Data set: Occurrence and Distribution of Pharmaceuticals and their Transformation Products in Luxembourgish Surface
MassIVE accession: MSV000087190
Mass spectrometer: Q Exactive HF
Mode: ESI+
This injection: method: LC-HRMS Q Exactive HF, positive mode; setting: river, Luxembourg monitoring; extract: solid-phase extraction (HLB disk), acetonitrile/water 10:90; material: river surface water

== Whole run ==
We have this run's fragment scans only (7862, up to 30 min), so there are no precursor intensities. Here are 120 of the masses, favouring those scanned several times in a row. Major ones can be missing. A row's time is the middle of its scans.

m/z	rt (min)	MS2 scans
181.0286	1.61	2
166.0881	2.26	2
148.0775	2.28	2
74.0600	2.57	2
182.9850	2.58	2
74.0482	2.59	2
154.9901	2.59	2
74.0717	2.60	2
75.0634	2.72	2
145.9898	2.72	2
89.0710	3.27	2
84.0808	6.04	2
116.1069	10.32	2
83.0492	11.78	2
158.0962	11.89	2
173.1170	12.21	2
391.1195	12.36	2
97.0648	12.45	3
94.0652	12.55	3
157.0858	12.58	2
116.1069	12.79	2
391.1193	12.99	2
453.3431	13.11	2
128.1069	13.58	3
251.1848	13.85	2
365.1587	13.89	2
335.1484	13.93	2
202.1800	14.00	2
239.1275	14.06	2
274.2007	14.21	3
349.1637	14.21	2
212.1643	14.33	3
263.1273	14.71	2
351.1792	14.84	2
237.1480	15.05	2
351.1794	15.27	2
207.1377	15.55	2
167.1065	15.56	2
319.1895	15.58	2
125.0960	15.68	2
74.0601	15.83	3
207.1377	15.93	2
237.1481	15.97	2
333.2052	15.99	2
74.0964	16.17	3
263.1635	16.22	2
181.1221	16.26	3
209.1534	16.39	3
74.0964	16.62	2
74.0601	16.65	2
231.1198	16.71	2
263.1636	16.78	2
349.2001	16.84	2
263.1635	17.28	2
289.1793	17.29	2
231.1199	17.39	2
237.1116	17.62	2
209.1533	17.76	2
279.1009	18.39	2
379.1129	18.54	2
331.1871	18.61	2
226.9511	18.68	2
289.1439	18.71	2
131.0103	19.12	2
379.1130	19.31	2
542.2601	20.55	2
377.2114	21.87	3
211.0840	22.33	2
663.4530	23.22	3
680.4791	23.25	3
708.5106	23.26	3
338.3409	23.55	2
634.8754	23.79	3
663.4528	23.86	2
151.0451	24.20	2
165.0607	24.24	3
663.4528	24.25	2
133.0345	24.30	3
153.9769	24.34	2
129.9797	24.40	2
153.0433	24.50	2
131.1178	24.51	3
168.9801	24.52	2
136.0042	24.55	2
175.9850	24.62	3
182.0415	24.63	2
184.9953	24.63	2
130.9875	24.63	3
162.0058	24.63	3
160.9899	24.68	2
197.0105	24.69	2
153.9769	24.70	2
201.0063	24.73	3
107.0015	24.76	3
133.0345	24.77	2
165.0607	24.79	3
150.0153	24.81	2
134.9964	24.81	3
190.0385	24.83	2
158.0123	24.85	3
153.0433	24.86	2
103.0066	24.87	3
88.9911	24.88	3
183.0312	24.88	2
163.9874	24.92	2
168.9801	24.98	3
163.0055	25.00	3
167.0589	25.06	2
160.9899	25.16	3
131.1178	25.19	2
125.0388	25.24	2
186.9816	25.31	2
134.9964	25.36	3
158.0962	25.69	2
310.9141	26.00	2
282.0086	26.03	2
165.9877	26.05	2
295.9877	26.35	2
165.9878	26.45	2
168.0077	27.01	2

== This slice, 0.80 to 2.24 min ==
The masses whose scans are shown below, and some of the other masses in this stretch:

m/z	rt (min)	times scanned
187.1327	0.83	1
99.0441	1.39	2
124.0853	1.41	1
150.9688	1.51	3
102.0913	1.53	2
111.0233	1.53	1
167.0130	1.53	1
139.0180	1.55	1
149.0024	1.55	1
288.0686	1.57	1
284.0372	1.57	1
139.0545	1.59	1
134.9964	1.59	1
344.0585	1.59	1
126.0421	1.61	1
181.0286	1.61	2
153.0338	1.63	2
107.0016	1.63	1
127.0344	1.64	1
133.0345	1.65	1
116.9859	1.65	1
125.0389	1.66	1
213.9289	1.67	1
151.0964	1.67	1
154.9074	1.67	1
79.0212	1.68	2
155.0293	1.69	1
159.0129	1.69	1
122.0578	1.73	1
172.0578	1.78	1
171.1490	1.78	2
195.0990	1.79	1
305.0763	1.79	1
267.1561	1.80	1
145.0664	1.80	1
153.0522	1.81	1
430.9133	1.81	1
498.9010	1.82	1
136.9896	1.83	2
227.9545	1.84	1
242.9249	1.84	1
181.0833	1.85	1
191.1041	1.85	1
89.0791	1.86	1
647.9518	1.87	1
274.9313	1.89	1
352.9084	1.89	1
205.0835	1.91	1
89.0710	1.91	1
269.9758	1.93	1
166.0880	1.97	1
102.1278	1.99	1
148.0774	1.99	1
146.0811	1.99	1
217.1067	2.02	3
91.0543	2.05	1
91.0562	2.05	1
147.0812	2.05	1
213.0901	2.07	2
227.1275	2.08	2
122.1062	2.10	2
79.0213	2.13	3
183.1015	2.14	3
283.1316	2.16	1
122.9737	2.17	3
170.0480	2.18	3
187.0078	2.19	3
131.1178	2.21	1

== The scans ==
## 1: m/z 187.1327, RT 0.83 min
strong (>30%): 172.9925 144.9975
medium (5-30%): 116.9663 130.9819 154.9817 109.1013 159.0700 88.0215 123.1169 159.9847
Best ion formula, uncertain: C10H19O3+. This ion alone may not settle the call. Much of the strong signal is not assigned to this ion.

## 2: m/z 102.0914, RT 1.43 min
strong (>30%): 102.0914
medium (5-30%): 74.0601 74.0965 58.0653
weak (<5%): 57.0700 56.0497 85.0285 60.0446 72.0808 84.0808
The ion is C5H12NO+. (p = 1.00)

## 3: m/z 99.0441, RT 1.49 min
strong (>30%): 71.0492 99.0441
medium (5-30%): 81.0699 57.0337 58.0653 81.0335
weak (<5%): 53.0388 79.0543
The ion is C5H7O2+. (p = 1.00)

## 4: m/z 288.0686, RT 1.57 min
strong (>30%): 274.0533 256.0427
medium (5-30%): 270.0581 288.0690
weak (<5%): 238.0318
Best ion formula, uncertain: C15H14NO3S+. (p = 0.56)

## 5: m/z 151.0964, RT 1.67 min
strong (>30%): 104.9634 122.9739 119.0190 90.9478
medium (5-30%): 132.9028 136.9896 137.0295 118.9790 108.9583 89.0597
Ion C6H15O4+, likely [M+H]+ of C6H14O4; structure open. Much of the strong signal is not assigned to this ion.

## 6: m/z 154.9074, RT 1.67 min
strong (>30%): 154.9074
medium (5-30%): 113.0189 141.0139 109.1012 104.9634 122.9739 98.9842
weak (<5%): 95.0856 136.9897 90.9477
Unknown.

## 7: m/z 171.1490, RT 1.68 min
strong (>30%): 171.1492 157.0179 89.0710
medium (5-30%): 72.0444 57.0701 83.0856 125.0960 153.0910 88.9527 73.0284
Best ion formula, uncertain: C9H19N2O+.

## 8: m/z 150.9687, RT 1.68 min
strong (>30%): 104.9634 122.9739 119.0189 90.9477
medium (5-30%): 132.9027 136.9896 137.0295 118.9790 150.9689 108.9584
Likely inorganic or metal-containing ion. (p = 0.80)

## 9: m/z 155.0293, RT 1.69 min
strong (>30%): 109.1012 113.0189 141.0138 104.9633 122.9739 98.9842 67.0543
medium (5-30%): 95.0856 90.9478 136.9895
Losses from the precursor: C2H2O to 113.0189. Low-mass fragments fit 67.0543 C5H7+.

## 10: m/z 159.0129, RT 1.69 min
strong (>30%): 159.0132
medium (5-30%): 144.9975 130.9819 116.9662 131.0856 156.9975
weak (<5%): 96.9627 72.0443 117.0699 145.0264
Losses from the precursor: C2H4 to 130.9819, C3H6 to 116.9662.

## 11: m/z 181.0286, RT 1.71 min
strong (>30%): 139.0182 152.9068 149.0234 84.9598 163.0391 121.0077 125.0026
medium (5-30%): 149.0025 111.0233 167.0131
Likely calcium adduct ion: CaC6H9N2O2+. (p = 0.83)

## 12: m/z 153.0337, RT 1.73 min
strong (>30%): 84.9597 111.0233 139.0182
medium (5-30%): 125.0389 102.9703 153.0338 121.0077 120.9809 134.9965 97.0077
Losses from the precursor: CO to 125.0389, CH4O to 121.0077, C2H2O to 111.0233.

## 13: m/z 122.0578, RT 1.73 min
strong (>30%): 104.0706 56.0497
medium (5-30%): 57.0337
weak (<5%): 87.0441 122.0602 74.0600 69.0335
Best ion formula, uncertain: C7H8NO+.

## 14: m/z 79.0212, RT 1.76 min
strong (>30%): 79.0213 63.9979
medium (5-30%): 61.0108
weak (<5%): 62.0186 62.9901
Losses from the precursor: H2O to 61.0108. C2H6OS, seen as [M+H]+; assigned to Dimethyl sulfoxide, C[S+](C)[O-]. (p = 0.90).
Candidates for C2H6OS [M+H]+, with the chance of each: Dimethyl sulfoxide, C[S+](C)[O-] 0.90 | something else 0.10

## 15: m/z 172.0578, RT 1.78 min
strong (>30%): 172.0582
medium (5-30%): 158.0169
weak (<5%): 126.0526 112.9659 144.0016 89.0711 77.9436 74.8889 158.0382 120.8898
Losses from the precursor: CH2O2 to 126.0526. Best ion formula, uncertain: C5H11NNaO4+. This ion alone may not settle the call.

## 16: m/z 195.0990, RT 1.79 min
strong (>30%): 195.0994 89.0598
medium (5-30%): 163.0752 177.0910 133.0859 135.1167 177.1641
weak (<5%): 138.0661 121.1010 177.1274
Low-mass fragments fit 138.0661 C6H8N3O+, 133.0859 C6H13O3+, 89.0598 C4H9O2+. Often a marker: 133.0859 (polyethylene glycol unit), 89.0598 (polyethylene glycol unit); isomers are possible.

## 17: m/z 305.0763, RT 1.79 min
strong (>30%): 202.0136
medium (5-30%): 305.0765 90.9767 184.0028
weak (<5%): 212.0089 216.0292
Tentative formulas, best first: C14H13N2O6+ 0.29.

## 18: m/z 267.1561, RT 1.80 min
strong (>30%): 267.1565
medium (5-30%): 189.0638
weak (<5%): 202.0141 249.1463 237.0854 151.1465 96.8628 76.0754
Losses from the precursor: H2O to 249.1463. Best ion formula, uncertain: C13H24NaO4+. This ion alone may not settle the call.

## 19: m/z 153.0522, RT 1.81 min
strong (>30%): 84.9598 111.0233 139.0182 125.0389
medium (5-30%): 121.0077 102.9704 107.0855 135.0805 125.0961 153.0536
Best ion formula, uncertain: C6H10NaO3+. This ion alone may not settle the call. Much of the strong signal is not assigned to this ion.

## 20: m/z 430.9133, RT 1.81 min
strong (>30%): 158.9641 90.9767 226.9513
Likely salt cluster ion. (p = 0.84)

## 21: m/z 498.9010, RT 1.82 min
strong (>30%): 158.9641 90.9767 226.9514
Likely salt cluster ion. (p = 0.96)

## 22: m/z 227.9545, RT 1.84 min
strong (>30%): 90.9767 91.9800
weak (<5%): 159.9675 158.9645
Likely inorganic or metal-containing ion. (p = 0.80)

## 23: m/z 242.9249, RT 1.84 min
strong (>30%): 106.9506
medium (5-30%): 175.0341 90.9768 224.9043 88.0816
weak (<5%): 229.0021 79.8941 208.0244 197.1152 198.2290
Likely salt cluster ion: C3HO4F3Na2K+. (p = 0.95)

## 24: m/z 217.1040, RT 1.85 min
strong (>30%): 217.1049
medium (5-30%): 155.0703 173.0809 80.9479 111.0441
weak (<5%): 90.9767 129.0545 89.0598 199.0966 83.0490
Low-mass fragments fit 89.0598 C4H9O2+.

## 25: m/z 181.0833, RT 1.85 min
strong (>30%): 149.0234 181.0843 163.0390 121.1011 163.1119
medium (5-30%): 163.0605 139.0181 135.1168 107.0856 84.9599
Best ion formula, uncertain: C8H14NaO3+. This spectrum alone may not be enough to confirm it.

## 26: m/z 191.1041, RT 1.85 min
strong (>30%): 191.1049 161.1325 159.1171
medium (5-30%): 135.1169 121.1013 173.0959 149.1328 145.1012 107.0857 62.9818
The ion is C10H16NaO2+. This ion alone may not settle the call.

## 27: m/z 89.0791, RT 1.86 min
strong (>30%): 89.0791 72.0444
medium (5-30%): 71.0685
Losses from the precursor: H2O to 71.0685. Best ion formula, uncertain: C4H10NO+. What was isolated is the M+1 isotope of that ion. (p = 0.65)

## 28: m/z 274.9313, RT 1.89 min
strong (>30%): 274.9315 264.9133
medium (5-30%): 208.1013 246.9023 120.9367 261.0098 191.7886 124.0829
Likely inorganic or metal-containing ion. (p = 0.65)

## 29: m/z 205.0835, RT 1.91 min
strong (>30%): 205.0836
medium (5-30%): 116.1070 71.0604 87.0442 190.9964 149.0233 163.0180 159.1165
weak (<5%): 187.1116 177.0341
The ion is C10H14NaO3+. This ion alone may not settle the call.

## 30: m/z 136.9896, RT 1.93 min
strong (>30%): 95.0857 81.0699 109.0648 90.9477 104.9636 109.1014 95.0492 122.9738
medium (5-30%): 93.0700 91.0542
Likely iron adduct ion: FeC2H9O3+. (p = 0.97)

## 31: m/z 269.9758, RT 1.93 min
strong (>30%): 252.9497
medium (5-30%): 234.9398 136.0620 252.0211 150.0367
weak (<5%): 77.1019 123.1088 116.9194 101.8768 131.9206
Losses from the precursor: NH3 to 252.9497, H2O + NH3 to 234.9398. Best ion formula, uncertain: C10H9BrNO3+. (p = 0.53)

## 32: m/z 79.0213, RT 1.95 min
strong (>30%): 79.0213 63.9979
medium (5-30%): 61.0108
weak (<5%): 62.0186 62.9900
Losses from the precursor: H2O to 61.0108. C2H6OS, seen as [M+H]+; assigned to Dimethyl sulfoxide, C[S+](C)[O-]. (p = 0.90).
Candidates for C2H6OS [M+H]+, with the chance of each: Dimethyl sulfoxide, C[S+](C)[O-] 0.90 | something else 0.10

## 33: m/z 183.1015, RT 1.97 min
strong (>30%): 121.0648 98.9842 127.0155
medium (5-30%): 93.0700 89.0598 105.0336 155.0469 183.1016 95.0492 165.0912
Losses from the precursor: H2O to 165.0912. Ion C10H15O3+, likely [M+H]+ of C10H14O3; structure open. (p = 0.84).
Candidates for C10H14O3 [M+H]+, with the chance of each: 2-(2-phenoxyethoxy)ethanol, OCCOCCOc1ccccc1 0.23 | something else 0.77

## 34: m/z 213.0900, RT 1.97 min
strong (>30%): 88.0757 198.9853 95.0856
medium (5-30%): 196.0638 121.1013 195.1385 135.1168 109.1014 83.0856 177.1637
Losses from the precursor: NH3 to 196.0638. Low-mass fragments fit 135.1168 C10H15+, 121.1013 C9H13+, 109.1014 C8H13+, 95.0856 C7H11+, 88.0757 C4H10NO+.

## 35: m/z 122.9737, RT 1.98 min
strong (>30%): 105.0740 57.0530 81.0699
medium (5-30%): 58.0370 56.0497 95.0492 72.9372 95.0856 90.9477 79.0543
Unassigned.

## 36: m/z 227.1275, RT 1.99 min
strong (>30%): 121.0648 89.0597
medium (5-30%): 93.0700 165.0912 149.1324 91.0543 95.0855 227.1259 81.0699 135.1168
Ion C12H19O4+, likely [M+H]+ of C12H18O4; structure open. (p = 0.81).
Candidates for C12H18O4 [M+H]+, with the chance of each: 2-[2-(2-phenoxyethoxy)ethoxy]ethanol, OCCOCCOCCOc1ccccc1 0.43 | something else 0.57

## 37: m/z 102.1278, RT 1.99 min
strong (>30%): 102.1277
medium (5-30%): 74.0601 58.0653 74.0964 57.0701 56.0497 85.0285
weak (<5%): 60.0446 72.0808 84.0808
Losses from the precursor: C2H4 to 74.0964, C2H7N to 57.0701. The ion is C6H16N+.

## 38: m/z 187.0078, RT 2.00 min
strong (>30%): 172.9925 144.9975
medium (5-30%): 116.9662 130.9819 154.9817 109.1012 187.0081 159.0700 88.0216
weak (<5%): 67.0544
Losses from the precursor: C2H2O to 144.9975.

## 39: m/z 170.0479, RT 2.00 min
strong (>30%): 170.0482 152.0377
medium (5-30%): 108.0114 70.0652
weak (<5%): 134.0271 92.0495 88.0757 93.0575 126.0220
Losses from the precursor: H2O to 152.0377. Tentatively 2-(2-hydroxyethylamino)ethanesulfonic acid, O=S(=O)(O)CCNCCO (C4H11NO4S, [M+H]+). (p = 0.58). Likely class: Organic sulfonic acids and derivatives.
Candidates for C4H11NO4S [M+H]+, with the chance of each: 2-(2-hydroxyethylamino)ethanesulfonic acid, O=S(=O)(O)CCNCCO 0.58 | something else 0.42

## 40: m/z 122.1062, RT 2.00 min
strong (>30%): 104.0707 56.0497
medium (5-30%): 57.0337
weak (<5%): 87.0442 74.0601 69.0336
Unknown.

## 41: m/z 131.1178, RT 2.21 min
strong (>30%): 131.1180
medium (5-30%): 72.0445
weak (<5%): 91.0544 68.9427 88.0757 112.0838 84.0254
The ion is C6H15N2O+. (p = 1.00).
Candidates for C6H15N2O [M]+, with the chance of each: dimethylcarbamoyl(trimethyl)azanium, CN(C)C(=O)[N+](C)(C)C 0.13 | something else 0.87

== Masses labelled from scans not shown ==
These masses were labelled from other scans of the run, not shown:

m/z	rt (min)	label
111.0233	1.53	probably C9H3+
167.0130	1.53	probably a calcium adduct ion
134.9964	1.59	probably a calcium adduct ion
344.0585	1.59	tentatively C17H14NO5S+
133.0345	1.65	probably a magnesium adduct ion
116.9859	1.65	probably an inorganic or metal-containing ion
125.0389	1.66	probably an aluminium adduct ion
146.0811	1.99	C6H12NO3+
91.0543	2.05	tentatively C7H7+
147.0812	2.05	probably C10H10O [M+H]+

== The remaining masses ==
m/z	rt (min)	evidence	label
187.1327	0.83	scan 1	tentatively C10H19O3+ (the spectrum may be mixed)
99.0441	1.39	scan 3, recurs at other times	C5H7O2+ (perhaps background, or a peak's tail)
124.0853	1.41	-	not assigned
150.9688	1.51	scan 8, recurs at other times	probably an inorganic or metal-containing ion (perhaps background, or a peak's tail)
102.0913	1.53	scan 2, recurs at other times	C5H12NO+ (perhaps background, or a peak's tail)
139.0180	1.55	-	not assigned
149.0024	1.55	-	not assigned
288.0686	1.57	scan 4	tentatively C15H14NO3S+
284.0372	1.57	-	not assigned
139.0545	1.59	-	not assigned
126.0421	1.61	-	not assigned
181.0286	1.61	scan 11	probably a calcium adduct ion
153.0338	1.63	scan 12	not assigned
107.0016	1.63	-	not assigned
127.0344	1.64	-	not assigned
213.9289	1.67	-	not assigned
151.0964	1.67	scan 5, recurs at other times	probably C6H14O4 [M+H]+ (the spectrum may be mixed) (perhaps background, or a peak's tail)
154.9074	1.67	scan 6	not assigned
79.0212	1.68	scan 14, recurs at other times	Dimethyl sulfoxide, C2H6OS [M+H]+, usually a lab contaminant (perhaps background, or a peak's tail)
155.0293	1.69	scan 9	not assigned
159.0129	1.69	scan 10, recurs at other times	not assigned (perhaps background, or a peak's tail)
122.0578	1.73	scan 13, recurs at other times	tentatively C7H8NO+ (perhaps background, or a peak's tail)
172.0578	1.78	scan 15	tentatively C5H11NNaO4+
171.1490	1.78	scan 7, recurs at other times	tentatively C9H19N2O+ (perhaps background, or a peak's tail)
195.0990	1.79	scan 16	not assigned
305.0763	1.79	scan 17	not assigned
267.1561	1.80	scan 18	tentatively C13H24NaO4+
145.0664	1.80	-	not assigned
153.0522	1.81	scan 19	tentatively C6H10NaO3+ (the spectrum may be mixed)
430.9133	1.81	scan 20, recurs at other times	probably a salt cluster ion (perhaps background, or a peak's tail)
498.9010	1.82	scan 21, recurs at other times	probably a salt cluster ion (perhaps background, or a peak's tail)
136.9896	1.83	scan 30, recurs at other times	probably an iron adduct ion (perhaps background, or a peak's tail)
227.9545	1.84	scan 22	probably an inorganic or metal-containing ion
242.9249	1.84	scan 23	probably a salt cluster ion
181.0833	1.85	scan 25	tentatively C8H14NaO3+
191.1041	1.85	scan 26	probably C10H16NaO2+
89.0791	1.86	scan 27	perhaps an isotope peak of C4H10NO+
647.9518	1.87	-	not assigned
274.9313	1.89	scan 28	probably an inorganic or metal-containing ion
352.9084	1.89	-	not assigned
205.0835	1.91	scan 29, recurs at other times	probably C10H14NaO3+ (perhaps background, or a peak's tail)
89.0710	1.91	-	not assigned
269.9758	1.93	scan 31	tentatively C10H9BrNO3+
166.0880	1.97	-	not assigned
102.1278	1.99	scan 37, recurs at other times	probably C6H16N+ (perhaps background, or a peak's tail)
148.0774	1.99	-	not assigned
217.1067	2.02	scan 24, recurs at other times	not assigned (perhaps background, or a peak's tail)
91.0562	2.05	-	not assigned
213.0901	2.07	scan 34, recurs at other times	not assigned (perhaps background, or a peak's tail)
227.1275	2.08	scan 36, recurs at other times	probably C12H18O4 [M+H]+ (perhaps background, or a peak's tail)
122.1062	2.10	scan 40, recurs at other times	not assigned (perhaps background, or a peak's tail)
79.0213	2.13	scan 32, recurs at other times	Dimethyl sulfoxide, C2H6OS [M+H]+, usually a lab contaminant (perhaps background, or a peak's tail)
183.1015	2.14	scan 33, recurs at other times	probably C10H14O3 [M+H]+ (perhaps background, or a peak's tail)
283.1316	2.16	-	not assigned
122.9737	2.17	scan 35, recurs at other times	not assigned (perhaps background, or a peak's tail)
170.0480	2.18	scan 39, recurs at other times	tentatively 2-(2-hydroxyethylamino)ethanesulfonic acid, C4H11NO4S [M+H]+ (perhaps background, or a peak's tail)
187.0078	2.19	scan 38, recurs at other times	not assigned (perhaps background, or a peak's tail)
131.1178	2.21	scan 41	C6H15N2O+